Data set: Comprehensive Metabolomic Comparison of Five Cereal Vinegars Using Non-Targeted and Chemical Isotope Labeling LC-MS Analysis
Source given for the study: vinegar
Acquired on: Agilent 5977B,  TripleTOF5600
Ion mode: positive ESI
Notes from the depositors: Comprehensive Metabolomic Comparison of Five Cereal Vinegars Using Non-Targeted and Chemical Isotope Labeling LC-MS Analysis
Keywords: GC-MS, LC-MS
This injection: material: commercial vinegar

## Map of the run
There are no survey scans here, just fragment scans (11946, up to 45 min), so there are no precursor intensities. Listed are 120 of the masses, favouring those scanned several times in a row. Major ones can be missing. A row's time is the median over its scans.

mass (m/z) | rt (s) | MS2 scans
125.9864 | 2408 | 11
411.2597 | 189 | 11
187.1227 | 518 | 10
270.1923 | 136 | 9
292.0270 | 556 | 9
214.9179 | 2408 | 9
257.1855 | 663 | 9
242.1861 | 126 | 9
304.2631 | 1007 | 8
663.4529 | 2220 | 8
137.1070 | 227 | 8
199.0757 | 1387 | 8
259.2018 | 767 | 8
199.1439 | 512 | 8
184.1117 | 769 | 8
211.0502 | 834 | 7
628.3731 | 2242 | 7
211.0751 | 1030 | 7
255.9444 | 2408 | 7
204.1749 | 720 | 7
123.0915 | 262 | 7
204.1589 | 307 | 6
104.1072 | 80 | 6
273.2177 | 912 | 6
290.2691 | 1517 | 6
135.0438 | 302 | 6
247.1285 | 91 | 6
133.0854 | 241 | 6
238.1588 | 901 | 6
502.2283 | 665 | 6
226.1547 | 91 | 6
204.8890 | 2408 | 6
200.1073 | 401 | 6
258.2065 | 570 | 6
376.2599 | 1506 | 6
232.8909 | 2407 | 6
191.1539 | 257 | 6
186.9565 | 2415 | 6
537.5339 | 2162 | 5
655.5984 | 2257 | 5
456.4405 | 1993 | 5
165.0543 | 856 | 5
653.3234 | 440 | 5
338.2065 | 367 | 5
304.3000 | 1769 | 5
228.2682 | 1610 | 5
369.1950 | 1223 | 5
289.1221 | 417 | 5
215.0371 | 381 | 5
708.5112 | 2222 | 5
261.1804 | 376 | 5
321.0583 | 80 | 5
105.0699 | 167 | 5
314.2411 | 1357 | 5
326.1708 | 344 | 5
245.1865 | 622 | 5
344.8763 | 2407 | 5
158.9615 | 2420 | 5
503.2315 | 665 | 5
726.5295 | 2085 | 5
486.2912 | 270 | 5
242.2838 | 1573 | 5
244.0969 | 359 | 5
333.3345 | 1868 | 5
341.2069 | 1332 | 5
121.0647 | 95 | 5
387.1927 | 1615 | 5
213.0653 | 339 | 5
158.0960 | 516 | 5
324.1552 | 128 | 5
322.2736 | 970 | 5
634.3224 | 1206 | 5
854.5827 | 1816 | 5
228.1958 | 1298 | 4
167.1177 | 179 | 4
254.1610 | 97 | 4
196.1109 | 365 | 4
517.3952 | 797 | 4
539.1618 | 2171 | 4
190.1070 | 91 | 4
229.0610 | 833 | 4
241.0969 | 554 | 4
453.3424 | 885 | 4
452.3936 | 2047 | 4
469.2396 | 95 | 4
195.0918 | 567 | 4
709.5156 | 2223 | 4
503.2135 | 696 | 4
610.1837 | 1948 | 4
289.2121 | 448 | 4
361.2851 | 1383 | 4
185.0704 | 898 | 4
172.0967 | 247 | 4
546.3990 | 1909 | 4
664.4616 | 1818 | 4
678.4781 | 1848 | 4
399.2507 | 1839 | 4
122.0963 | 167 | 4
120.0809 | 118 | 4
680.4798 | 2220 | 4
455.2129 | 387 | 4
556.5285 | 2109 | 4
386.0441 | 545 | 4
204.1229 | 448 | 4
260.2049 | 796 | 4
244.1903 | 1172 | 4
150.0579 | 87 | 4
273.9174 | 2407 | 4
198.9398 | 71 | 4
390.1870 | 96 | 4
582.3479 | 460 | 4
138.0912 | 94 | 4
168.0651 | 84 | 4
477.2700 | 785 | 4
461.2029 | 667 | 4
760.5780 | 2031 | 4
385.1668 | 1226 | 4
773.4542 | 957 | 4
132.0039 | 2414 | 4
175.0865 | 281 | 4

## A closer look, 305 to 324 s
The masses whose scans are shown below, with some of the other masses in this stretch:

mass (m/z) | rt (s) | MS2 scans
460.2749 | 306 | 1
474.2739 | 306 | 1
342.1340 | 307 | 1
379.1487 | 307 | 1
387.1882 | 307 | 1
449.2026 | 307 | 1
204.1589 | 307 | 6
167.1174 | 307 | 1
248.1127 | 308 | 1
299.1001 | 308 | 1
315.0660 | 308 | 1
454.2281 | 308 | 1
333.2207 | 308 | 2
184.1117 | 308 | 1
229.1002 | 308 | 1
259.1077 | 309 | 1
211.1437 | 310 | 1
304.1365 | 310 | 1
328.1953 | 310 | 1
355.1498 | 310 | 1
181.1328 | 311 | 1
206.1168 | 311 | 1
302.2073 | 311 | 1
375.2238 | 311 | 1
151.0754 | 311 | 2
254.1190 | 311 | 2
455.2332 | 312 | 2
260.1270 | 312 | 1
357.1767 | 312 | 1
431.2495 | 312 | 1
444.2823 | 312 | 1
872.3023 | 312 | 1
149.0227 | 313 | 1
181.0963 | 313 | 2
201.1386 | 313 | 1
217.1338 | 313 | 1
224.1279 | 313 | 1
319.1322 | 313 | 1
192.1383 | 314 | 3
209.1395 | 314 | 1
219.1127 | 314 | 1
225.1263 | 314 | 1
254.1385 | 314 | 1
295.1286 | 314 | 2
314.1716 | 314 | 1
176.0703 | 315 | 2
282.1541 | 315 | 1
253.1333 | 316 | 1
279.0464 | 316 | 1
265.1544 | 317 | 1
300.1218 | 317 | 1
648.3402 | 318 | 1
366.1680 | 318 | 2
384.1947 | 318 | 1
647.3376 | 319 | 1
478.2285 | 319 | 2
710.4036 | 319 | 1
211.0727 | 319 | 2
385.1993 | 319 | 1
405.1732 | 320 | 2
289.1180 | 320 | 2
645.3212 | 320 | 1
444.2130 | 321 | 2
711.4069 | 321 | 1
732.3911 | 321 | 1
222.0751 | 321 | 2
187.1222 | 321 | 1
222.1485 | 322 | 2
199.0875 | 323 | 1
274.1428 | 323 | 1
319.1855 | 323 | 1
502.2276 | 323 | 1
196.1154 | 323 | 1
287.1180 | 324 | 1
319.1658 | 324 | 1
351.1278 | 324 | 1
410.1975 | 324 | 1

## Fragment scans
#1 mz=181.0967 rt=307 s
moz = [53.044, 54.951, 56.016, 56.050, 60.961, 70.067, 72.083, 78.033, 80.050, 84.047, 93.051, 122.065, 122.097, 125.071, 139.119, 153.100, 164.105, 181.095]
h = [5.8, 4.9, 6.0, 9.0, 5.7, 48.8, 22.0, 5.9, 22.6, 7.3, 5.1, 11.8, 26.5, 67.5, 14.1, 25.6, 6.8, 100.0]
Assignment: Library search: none. No formula scored well. By mass alone: 122.097 C8H12N+, 80.050 C5H6N+, 56.050 C3H6N+.

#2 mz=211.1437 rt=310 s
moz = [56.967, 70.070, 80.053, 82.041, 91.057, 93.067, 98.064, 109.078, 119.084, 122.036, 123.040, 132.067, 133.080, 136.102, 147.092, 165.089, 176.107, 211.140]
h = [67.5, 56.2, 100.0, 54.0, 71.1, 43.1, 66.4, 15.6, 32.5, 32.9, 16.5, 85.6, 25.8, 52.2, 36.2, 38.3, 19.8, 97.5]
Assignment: Ion C11H19N2O2+, likely [M+H]+ of C11H18N2O2; structure open.

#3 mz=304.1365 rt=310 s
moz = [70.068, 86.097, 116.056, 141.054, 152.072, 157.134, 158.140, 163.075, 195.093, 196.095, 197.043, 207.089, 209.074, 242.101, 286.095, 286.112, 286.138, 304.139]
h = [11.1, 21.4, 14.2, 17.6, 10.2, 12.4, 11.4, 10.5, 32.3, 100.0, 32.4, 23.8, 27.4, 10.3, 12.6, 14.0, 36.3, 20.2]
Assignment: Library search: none. No formula scored well. By mass alone: 158.140 C6H16N5+, 152.072 C8H10NO2+, 86.097 C5H12N+. Commonly read as 86.097 (leucine or isoleucine immonium), though other structures fit.

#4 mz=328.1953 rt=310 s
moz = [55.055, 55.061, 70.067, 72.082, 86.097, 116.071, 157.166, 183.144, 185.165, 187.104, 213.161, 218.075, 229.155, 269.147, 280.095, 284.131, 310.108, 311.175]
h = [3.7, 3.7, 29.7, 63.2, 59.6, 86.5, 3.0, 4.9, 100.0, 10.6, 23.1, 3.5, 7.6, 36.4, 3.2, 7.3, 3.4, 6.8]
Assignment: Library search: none. No formula scored well. By mass alone: 116.071 C5H10NO2+, 86.097 C5H12N+. Commonly read as 86.097 (leucine or isoleucine immonium), though other structures fit.

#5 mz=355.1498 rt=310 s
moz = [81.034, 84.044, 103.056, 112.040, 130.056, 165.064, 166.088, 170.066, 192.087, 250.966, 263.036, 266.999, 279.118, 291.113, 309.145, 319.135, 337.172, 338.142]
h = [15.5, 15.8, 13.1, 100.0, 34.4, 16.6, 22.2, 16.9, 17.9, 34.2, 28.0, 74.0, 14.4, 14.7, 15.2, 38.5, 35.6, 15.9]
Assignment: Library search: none. No formula scored well. Neutral losses: CH2O2 to 309.145. By mass alone: 112.040 C5H6NO2+, 84.044 C4H6NO+, 81.034 C5H5O+. Commonly read as 84.044 (glutamate or glutamine fragment), though other structures fit.

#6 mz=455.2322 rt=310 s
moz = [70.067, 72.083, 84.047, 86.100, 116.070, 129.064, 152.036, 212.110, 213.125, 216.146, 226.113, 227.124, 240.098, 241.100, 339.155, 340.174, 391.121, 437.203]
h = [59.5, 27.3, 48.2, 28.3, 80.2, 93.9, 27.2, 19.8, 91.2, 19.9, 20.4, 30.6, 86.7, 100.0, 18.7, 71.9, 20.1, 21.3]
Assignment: Ion C20H32N5O7+, likely [M+H]+ of C20H31N5O7; structure open. The selected precursor is its M+1 isotope peak.

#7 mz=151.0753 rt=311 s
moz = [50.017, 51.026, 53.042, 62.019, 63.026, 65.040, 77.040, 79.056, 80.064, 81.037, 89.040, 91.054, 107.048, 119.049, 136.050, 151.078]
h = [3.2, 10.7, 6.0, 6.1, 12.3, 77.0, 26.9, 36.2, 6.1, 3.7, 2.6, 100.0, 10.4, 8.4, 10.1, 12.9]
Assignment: The ion is C9H11O2+.
Annotated peaks:
119.049 C8H7O+ (loss of CH4O)
91.054 C7H7+ (loss of C2H4O2)
77.040 C6H5+ (loss of C3H6O2)
65.040 C5H5+ (loss of C4H6O2)

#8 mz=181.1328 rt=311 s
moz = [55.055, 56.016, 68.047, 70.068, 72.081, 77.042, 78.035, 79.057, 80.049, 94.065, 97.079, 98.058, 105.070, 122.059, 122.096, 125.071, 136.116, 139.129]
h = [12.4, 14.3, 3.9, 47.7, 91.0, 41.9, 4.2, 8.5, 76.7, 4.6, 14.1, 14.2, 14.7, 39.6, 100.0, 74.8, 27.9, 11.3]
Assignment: Ion formula probably C10H17N2O+. This spectrum alone may not be enough to confirm it.
Annotated peaks:
125.071 C6H9N2O+ (loss of C4H8)
122.096 C8H12N+ (loss of C2H5NO)
122.059 C7H8NO+ (loss of C3H9N)
105.070 C8H9+ (loss of C2H8N2O)
94.065 C6H8N+ (loss of C4H9NO)
80.049 C5H6N+
78.035 C5H4N+
72.081 C4H10N+
55.055 C4H7+

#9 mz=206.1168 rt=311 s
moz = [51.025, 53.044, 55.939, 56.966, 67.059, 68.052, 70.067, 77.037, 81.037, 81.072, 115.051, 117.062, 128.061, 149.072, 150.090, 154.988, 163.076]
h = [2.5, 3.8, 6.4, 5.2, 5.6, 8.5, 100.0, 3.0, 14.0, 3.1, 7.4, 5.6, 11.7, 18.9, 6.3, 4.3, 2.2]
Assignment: Ion formula probably C12H16NO2+. Much of the strong signal is not assigned to this ion.

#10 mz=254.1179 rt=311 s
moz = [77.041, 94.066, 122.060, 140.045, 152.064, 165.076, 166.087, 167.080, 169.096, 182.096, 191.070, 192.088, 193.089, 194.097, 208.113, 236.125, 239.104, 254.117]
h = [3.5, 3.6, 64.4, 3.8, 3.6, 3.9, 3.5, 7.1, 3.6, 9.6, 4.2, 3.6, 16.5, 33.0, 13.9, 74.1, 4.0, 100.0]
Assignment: Ion formula probably C16H16NO2+. This ion alone may not settle the call.
Annotated peaks:
254.117 precursor
208.113 C15H14N+ (loss of CH2O2)
194.097 C14H12N+ (loss of C2H4O2)
193.089 C14H11N+•
166.087 C9H12NO2+ (loss of C7H4)
122.060 C7H8NO+
94.066 C6H8N+

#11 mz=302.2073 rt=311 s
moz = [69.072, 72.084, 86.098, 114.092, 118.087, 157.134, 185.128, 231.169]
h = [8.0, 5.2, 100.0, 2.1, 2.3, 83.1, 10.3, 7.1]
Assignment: Ion formula probably C14H28N3O4+. This spectrum alone may not be enough to confirm it. Much of the strong signal is not assigned to this ion.

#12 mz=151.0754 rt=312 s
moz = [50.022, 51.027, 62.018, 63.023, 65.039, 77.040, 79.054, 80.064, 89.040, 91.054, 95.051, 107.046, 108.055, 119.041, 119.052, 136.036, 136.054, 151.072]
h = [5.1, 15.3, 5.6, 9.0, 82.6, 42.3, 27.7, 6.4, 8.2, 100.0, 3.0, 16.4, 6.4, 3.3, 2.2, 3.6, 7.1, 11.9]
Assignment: The ion is C9H11O2+.
Annotated peaks:
91.054 C7H7+ (loss of C2H4O2)
79.054 C6H7+ (loss of C3H4O2)
77.040 C6H5+ (loss of C3H6O2)
65.039 C5H5+ (loss of C4H6O2)
63.023 C5H3+ (loss of C4H8O2)

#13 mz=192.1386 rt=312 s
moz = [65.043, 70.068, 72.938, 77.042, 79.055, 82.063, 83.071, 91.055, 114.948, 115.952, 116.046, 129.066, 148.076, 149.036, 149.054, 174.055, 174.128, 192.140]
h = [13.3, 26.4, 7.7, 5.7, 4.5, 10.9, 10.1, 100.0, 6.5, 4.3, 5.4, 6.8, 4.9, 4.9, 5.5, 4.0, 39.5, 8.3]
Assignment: Ion C12H18NO+, likely [M+H]+ of C12H17NO; structure open.
Annotated peaks:
192.140 precursor
174.128 C12H16N+ (loss of H2O)
148.076 C9H10NO+ (loss of C3H8)
91.055 C7H7+
79.055 C6H7+
Chance of each structure for C12H17NO [M+H]+:
6% DEET, CCN(CC)C(=O)c1cccc(C)c1
4% 4-benzylpiperidin-4-ol, OC1(Cc2ccccc2)CCNCC1
90% none of these

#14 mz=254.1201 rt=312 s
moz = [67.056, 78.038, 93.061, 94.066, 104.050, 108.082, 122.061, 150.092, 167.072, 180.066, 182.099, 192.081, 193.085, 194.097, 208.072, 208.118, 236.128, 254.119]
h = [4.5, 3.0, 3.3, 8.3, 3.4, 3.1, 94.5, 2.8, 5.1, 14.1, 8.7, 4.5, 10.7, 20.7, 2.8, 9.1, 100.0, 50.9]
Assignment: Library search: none. No formula scored well. By mass alone: 122.061 C7H8NO+, 94.066 C6H8N+.

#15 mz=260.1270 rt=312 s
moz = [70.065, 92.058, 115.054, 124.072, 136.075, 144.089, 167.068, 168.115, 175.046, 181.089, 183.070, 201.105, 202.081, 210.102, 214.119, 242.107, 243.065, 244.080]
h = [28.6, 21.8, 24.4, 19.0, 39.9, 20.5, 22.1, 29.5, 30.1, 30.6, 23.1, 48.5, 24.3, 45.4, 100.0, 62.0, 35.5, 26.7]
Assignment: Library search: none. No formula scored well. By mass alone: 115.054 C9H7+, 70.065 C4H8N+. Commonly read as 70.065 (proline immonium), though other structures fit.

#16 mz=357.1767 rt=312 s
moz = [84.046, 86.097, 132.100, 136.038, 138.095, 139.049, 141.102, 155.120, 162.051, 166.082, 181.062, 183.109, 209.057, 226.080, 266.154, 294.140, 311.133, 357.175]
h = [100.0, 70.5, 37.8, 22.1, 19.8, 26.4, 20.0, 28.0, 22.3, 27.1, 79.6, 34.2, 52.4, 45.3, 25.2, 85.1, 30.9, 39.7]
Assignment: Ion C15H25N4O6+, likely [M+H]+ of C15H24N4O6; structure open.
Annotated peaks:
357.175 precursor
209.057 C9H9N2O4+
183.109 C4H15N4O4+
181.062 C8H9N2O3+
166.082 C4H12N3O4+
162.051 C4H8N3O4+
141.102 C7H13N2O+
139.049 C6H7N2O2+
136.038 C5H4N4O+•
86.097 C5H12N+
84.046 C4H6NO+

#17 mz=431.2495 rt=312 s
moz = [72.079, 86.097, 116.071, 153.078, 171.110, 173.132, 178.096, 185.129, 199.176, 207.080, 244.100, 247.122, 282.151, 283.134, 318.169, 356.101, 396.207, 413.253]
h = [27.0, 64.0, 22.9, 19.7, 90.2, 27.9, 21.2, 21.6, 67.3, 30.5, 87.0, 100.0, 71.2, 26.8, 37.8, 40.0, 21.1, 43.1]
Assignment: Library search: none. No formula scored well. By mass alone: 116.071 C5H10NO2+, 86.097 C5H12N+. Commonly read as 86.097 (leucine or isoleucine immonium), though other structures fit.

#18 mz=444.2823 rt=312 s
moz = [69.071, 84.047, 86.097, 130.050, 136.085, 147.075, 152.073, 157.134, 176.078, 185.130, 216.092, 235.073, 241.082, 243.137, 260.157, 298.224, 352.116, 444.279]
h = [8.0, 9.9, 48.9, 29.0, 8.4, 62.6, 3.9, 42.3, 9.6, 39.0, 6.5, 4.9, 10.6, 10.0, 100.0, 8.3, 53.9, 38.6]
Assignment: Ion C20H38N5O6+, likely [M+H]+ of C20H37N5O6; structure open.
Annotated peaks:
444.279 precursor
298.224 C14H28N5O2+
241.082 C10H13N2O5+
235.073 C11H11N2O4+
185.130 C9H17N2O2+
157.134 C8H17N2O+
130.050 C5H8NO3+
86.097 C5H12N+
69.071 C5H9+

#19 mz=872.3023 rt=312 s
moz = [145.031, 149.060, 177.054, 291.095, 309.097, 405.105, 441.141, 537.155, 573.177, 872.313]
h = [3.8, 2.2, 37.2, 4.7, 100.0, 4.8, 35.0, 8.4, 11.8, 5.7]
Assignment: Ion C35H54NO24+, likely [M+NH4]+ of C35H50O24; structure open.
Annotated peaks:
872.313 precursor
441.141 C20H25O11+
405.105 C16H21O12+
309.097 C15H17O7+
177.054 C10H9O3+

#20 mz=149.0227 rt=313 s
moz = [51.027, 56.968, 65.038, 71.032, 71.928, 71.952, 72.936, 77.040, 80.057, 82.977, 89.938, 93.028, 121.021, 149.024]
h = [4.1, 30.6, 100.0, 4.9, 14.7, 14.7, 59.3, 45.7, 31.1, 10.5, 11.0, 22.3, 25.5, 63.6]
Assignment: Ion formula probably C8H5O3+.

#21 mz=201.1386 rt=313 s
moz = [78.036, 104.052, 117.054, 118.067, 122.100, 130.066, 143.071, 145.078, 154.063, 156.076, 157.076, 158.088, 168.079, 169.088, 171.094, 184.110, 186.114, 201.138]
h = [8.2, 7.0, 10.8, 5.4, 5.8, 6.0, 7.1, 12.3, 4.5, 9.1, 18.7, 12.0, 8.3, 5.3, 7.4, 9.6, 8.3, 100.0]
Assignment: Ion C13H17N2+, likely [M+H]+ of C13H16N2; structure open.

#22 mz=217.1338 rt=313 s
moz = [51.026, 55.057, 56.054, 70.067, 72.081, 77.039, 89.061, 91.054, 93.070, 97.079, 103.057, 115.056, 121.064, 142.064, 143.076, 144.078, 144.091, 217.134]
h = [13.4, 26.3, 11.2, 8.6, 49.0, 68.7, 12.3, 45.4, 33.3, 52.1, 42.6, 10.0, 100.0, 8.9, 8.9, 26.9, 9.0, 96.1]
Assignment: Ion formula probably C13H17N2O+. This spectrum alone may not be enough to confirm it.
Annotated peaks:
217.134 precursor
121.064 C8H9O+ (loss of C5H8N2)
93.070 C7H9+
91.054 C7H7+
77.039 C6H5+
72.081 C4H10N+

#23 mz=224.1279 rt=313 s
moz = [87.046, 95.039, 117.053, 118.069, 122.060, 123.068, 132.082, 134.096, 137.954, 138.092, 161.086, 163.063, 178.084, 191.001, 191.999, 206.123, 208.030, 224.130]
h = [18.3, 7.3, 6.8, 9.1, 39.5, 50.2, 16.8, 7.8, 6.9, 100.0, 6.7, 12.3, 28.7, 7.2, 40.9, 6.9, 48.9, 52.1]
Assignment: Ion formula probably C12H18NO3+. This scan alone may not settle the call.
Annotated peaks:
224.130 precursor
163.063 C9H9NO2+•
138.092 C8H12NO+ (loss of C4H6O2)
134.096 C9H12N+ (loss of C3H6O3)
132.082 C9H10N+ (loss of C3H8O3)
123.068 C7H9NO+•
122.060 C7H8NO+

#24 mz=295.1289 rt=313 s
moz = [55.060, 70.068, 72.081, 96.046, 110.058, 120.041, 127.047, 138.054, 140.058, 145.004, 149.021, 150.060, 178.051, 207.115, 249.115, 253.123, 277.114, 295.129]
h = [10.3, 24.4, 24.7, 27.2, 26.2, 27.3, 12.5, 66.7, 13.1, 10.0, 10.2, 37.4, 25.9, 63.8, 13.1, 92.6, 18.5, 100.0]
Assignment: Ion formula probably C14H19N2O5+. This scan alone may not settle the call.

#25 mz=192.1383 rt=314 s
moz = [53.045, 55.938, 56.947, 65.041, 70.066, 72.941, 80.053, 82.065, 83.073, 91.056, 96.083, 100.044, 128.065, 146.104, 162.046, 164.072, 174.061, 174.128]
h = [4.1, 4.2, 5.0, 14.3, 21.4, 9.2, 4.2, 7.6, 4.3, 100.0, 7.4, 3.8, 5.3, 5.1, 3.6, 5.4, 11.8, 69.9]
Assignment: Ion C12H18NO+, likely [M+H]+ of C12H17NO; structure open. Much of the strong signal is not assigned to this ion.

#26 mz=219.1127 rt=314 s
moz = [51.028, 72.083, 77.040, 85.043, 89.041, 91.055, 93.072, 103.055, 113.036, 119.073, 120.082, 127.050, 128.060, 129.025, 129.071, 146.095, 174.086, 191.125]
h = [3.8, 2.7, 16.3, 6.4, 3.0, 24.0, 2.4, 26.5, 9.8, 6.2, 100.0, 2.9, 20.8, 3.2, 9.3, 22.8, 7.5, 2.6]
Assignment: Ion C12H15N2O2+, likely [M+H]+ of C12H14N2O2; structure open. Class: Carboxylic acids and derivatives.
Annotated peaks:
129.071 C10H9+ (loss of C2H6N2O2)
120.082 C8H10N+ (loss of C4H5NO2)
113.036 C4H5N2O2+
103.055 C8H7+
91.055 C7H7+
77.040 C6H5+
Chance of each structure for C12H14N2O2 [M+H]+:
26% Cyclo(L-Phe-Ala), CC1NC(=O)C(Cc2ccccc2)NC1=O
74% none of these

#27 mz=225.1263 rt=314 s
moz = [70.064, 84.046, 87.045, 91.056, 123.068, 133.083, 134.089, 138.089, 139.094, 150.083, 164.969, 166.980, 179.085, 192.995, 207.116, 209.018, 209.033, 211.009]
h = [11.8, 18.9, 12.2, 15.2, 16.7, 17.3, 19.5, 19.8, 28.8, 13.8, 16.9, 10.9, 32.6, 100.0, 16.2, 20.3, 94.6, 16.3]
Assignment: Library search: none. No formula scored well. Neutral losses: H2O to 207.116, C2H6O to 179.085. By mass alone: 84.046 C4H6NO+. Commonly read as 84.046 (glutamate or glutamine fragment), though other structures fit.

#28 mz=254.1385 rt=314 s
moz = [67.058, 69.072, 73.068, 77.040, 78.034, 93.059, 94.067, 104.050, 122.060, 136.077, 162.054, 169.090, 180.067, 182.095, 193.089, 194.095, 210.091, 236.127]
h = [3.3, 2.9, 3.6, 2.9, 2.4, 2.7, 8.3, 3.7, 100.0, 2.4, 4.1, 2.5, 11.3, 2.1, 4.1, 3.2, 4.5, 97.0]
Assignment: Ion C13H20NO4+, likely [M+H]+ of C13H19NO4; structure open.
Annotated peaks:
236.127 C13H18NO3+ (loss of H2O)
180.067 C9H10NO3+ (loss of C4H10O)
122.060 C7H8NO+

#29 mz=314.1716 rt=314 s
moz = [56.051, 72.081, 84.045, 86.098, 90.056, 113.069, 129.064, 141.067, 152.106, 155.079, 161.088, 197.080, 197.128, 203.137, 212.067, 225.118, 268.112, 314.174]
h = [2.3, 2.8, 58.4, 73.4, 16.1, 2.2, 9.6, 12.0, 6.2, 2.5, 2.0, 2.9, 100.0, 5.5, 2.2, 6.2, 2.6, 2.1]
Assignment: The ion is C14H24N3O5+.
Annotated peaks:
314.174 precursor
197.128 C10H17N2O2+
141.067 C6H9N2O2+
90.056 C3H8NO2+
86.098 C5H12N+
84.045 C4H6NO+

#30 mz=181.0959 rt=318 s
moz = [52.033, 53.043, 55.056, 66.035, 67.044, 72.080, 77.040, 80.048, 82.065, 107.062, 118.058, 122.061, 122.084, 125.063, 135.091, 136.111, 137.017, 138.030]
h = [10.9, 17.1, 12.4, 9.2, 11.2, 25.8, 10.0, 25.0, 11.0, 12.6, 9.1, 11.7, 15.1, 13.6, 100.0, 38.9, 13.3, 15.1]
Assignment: Ion formula probably C9H13N2O2+. May be an in-source fragment.
Annotated peaks:
135.091 C8H11N2+ (loss of CH2O2)
122.084 C7H10N2+•
122.061 C7H8NO+ (loss of C2H5NO)
107.062 C6H7N2+ (loss of C3H6O2)
82.065 C5H8N+ (loss of C4H5NO2)
72.080 C4H10N+
66.035 C4H4N+

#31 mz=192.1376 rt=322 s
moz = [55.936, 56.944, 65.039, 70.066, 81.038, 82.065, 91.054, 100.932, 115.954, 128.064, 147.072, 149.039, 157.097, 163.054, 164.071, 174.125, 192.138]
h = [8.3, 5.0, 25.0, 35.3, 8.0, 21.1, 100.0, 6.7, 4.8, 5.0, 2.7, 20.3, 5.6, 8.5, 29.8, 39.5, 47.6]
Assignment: Ion C12H18NO+, likely [M+H]+ of C12H17NO; structure open.
Annotated peaks:
192.138 precursor
91.054 C7H7+
82.065 C5H8N+
70.066 C4H8N+
65.039 C5H5+
Chance of each structure for C12H17NO [M+H]+:
11% 4-benzylpiperidin-4-ol, OC1(Cc2ccccc2)CCNCC1
4% 1-benzylpiperidin-4-ol, OC1CCN(Cc2ccccc2)CC1
85% none of these

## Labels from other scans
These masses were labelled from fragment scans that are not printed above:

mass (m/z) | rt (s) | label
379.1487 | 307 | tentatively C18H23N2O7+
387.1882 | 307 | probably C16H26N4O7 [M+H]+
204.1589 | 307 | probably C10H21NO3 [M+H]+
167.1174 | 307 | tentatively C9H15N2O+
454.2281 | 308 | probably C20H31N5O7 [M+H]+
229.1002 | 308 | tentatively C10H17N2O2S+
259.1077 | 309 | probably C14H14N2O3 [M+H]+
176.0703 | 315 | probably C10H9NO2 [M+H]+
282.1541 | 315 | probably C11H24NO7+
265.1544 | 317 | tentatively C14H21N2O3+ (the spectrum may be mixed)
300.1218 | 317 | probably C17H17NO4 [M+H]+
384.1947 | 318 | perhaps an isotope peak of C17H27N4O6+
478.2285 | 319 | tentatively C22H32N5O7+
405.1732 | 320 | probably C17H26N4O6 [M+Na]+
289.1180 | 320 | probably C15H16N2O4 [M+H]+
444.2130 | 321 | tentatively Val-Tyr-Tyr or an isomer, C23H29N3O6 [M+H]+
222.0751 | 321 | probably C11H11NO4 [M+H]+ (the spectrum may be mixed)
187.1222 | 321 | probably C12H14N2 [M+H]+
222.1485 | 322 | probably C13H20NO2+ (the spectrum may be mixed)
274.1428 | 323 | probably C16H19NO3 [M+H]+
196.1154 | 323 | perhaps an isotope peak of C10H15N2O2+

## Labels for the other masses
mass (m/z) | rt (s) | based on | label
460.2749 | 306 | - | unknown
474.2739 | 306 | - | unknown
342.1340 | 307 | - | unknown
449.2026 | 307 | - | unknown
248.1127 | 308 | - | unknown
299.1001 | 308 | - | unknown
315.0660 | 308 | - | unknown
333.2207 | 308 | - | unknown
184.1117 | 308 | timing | probably [M+H-NH3]+ of the molecule that gives 201.1386 (C13H16N2)
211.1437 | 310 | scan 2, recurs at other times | probably C11H18N2O2 [M+H]+ (perhaps background, or a peak's tail)
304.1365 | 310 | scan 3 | unknown
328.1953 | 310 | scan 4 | unknown
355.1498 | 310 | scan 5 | unknown
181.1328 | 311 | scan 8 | tentatively C10H17N2O+
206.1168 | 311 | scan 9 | tentatively C12H16NO2+ (the spectrum may be mixed)
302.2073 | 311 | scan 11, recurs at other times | tentatively C14H28N3O4+ (the spectrum may be mixed) (perhaps background, or a peak's tail)
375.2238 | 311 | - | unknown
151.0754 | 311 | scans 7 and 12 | C9H11O2+
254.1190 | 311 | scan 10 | tentatively C16H16NO2+
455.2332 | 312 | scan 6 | perhaps an isotope peak of C20H32N5O7+
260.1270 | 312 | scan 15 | unknown
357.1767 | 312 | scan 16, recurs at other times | probably C15H24N4O6 [M+H]+ (perhaps background, or a peak's tail)
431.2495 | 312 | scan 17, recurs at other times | unknown (perhaps background, or a peak's tail)
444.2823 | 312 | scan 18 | probably C20H37N5O6 [M+H]+
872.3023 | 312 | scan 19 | probably C35H50O24 [M+NH4]+
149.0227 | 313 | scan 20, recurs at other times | tentatively C8H5O3+ (perhaps background, or a peak's tail)
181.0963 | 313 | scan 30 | tentatively C9H13N2O2+
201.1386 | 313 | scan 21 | probably C13H16N2 [M+H]+
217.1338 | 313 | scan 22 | tentatively C13H17N2O+
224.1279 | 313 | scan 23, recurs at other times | tentatively C12H18NO3+ (perhaps background, or a peak's tail)
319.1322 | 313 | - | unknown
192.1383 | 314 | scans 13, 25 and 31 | probably C12H17NO [M+H]+
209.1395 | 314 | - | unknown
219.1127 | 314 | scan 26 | probably C12H14N2O2 [M+H]+
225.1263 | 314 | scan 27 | unknown
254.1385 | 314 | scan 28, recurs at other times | probably C13H19NO4 [M+H]+ (perhaps background, or a peak's tail)
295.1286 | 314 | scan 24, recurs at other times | tentatively C14H19N2O5+ (perhaps background, or a peak's tail)
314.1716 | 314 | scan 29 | C14H24N3O5+
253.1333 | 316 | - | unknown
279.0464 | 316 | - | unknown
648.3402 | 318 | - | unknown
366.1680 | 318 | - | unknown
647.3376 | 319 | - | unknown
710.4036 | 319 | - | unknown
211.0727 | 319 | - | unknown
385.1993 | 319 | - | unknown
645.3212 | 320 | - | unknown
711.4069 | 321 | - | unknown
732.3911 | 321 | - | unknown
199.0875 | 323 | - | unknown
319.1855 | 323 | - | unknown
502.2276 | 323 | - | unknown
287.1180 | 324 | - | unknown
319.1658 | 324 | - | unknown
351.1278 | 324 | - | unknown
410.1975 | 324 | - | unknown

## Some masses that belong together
- At 313 s, 2 masses probably come from one molecule, C13H16N2: 201.1386 [M+H]+ and 184.1117 [M+H-NH3]+.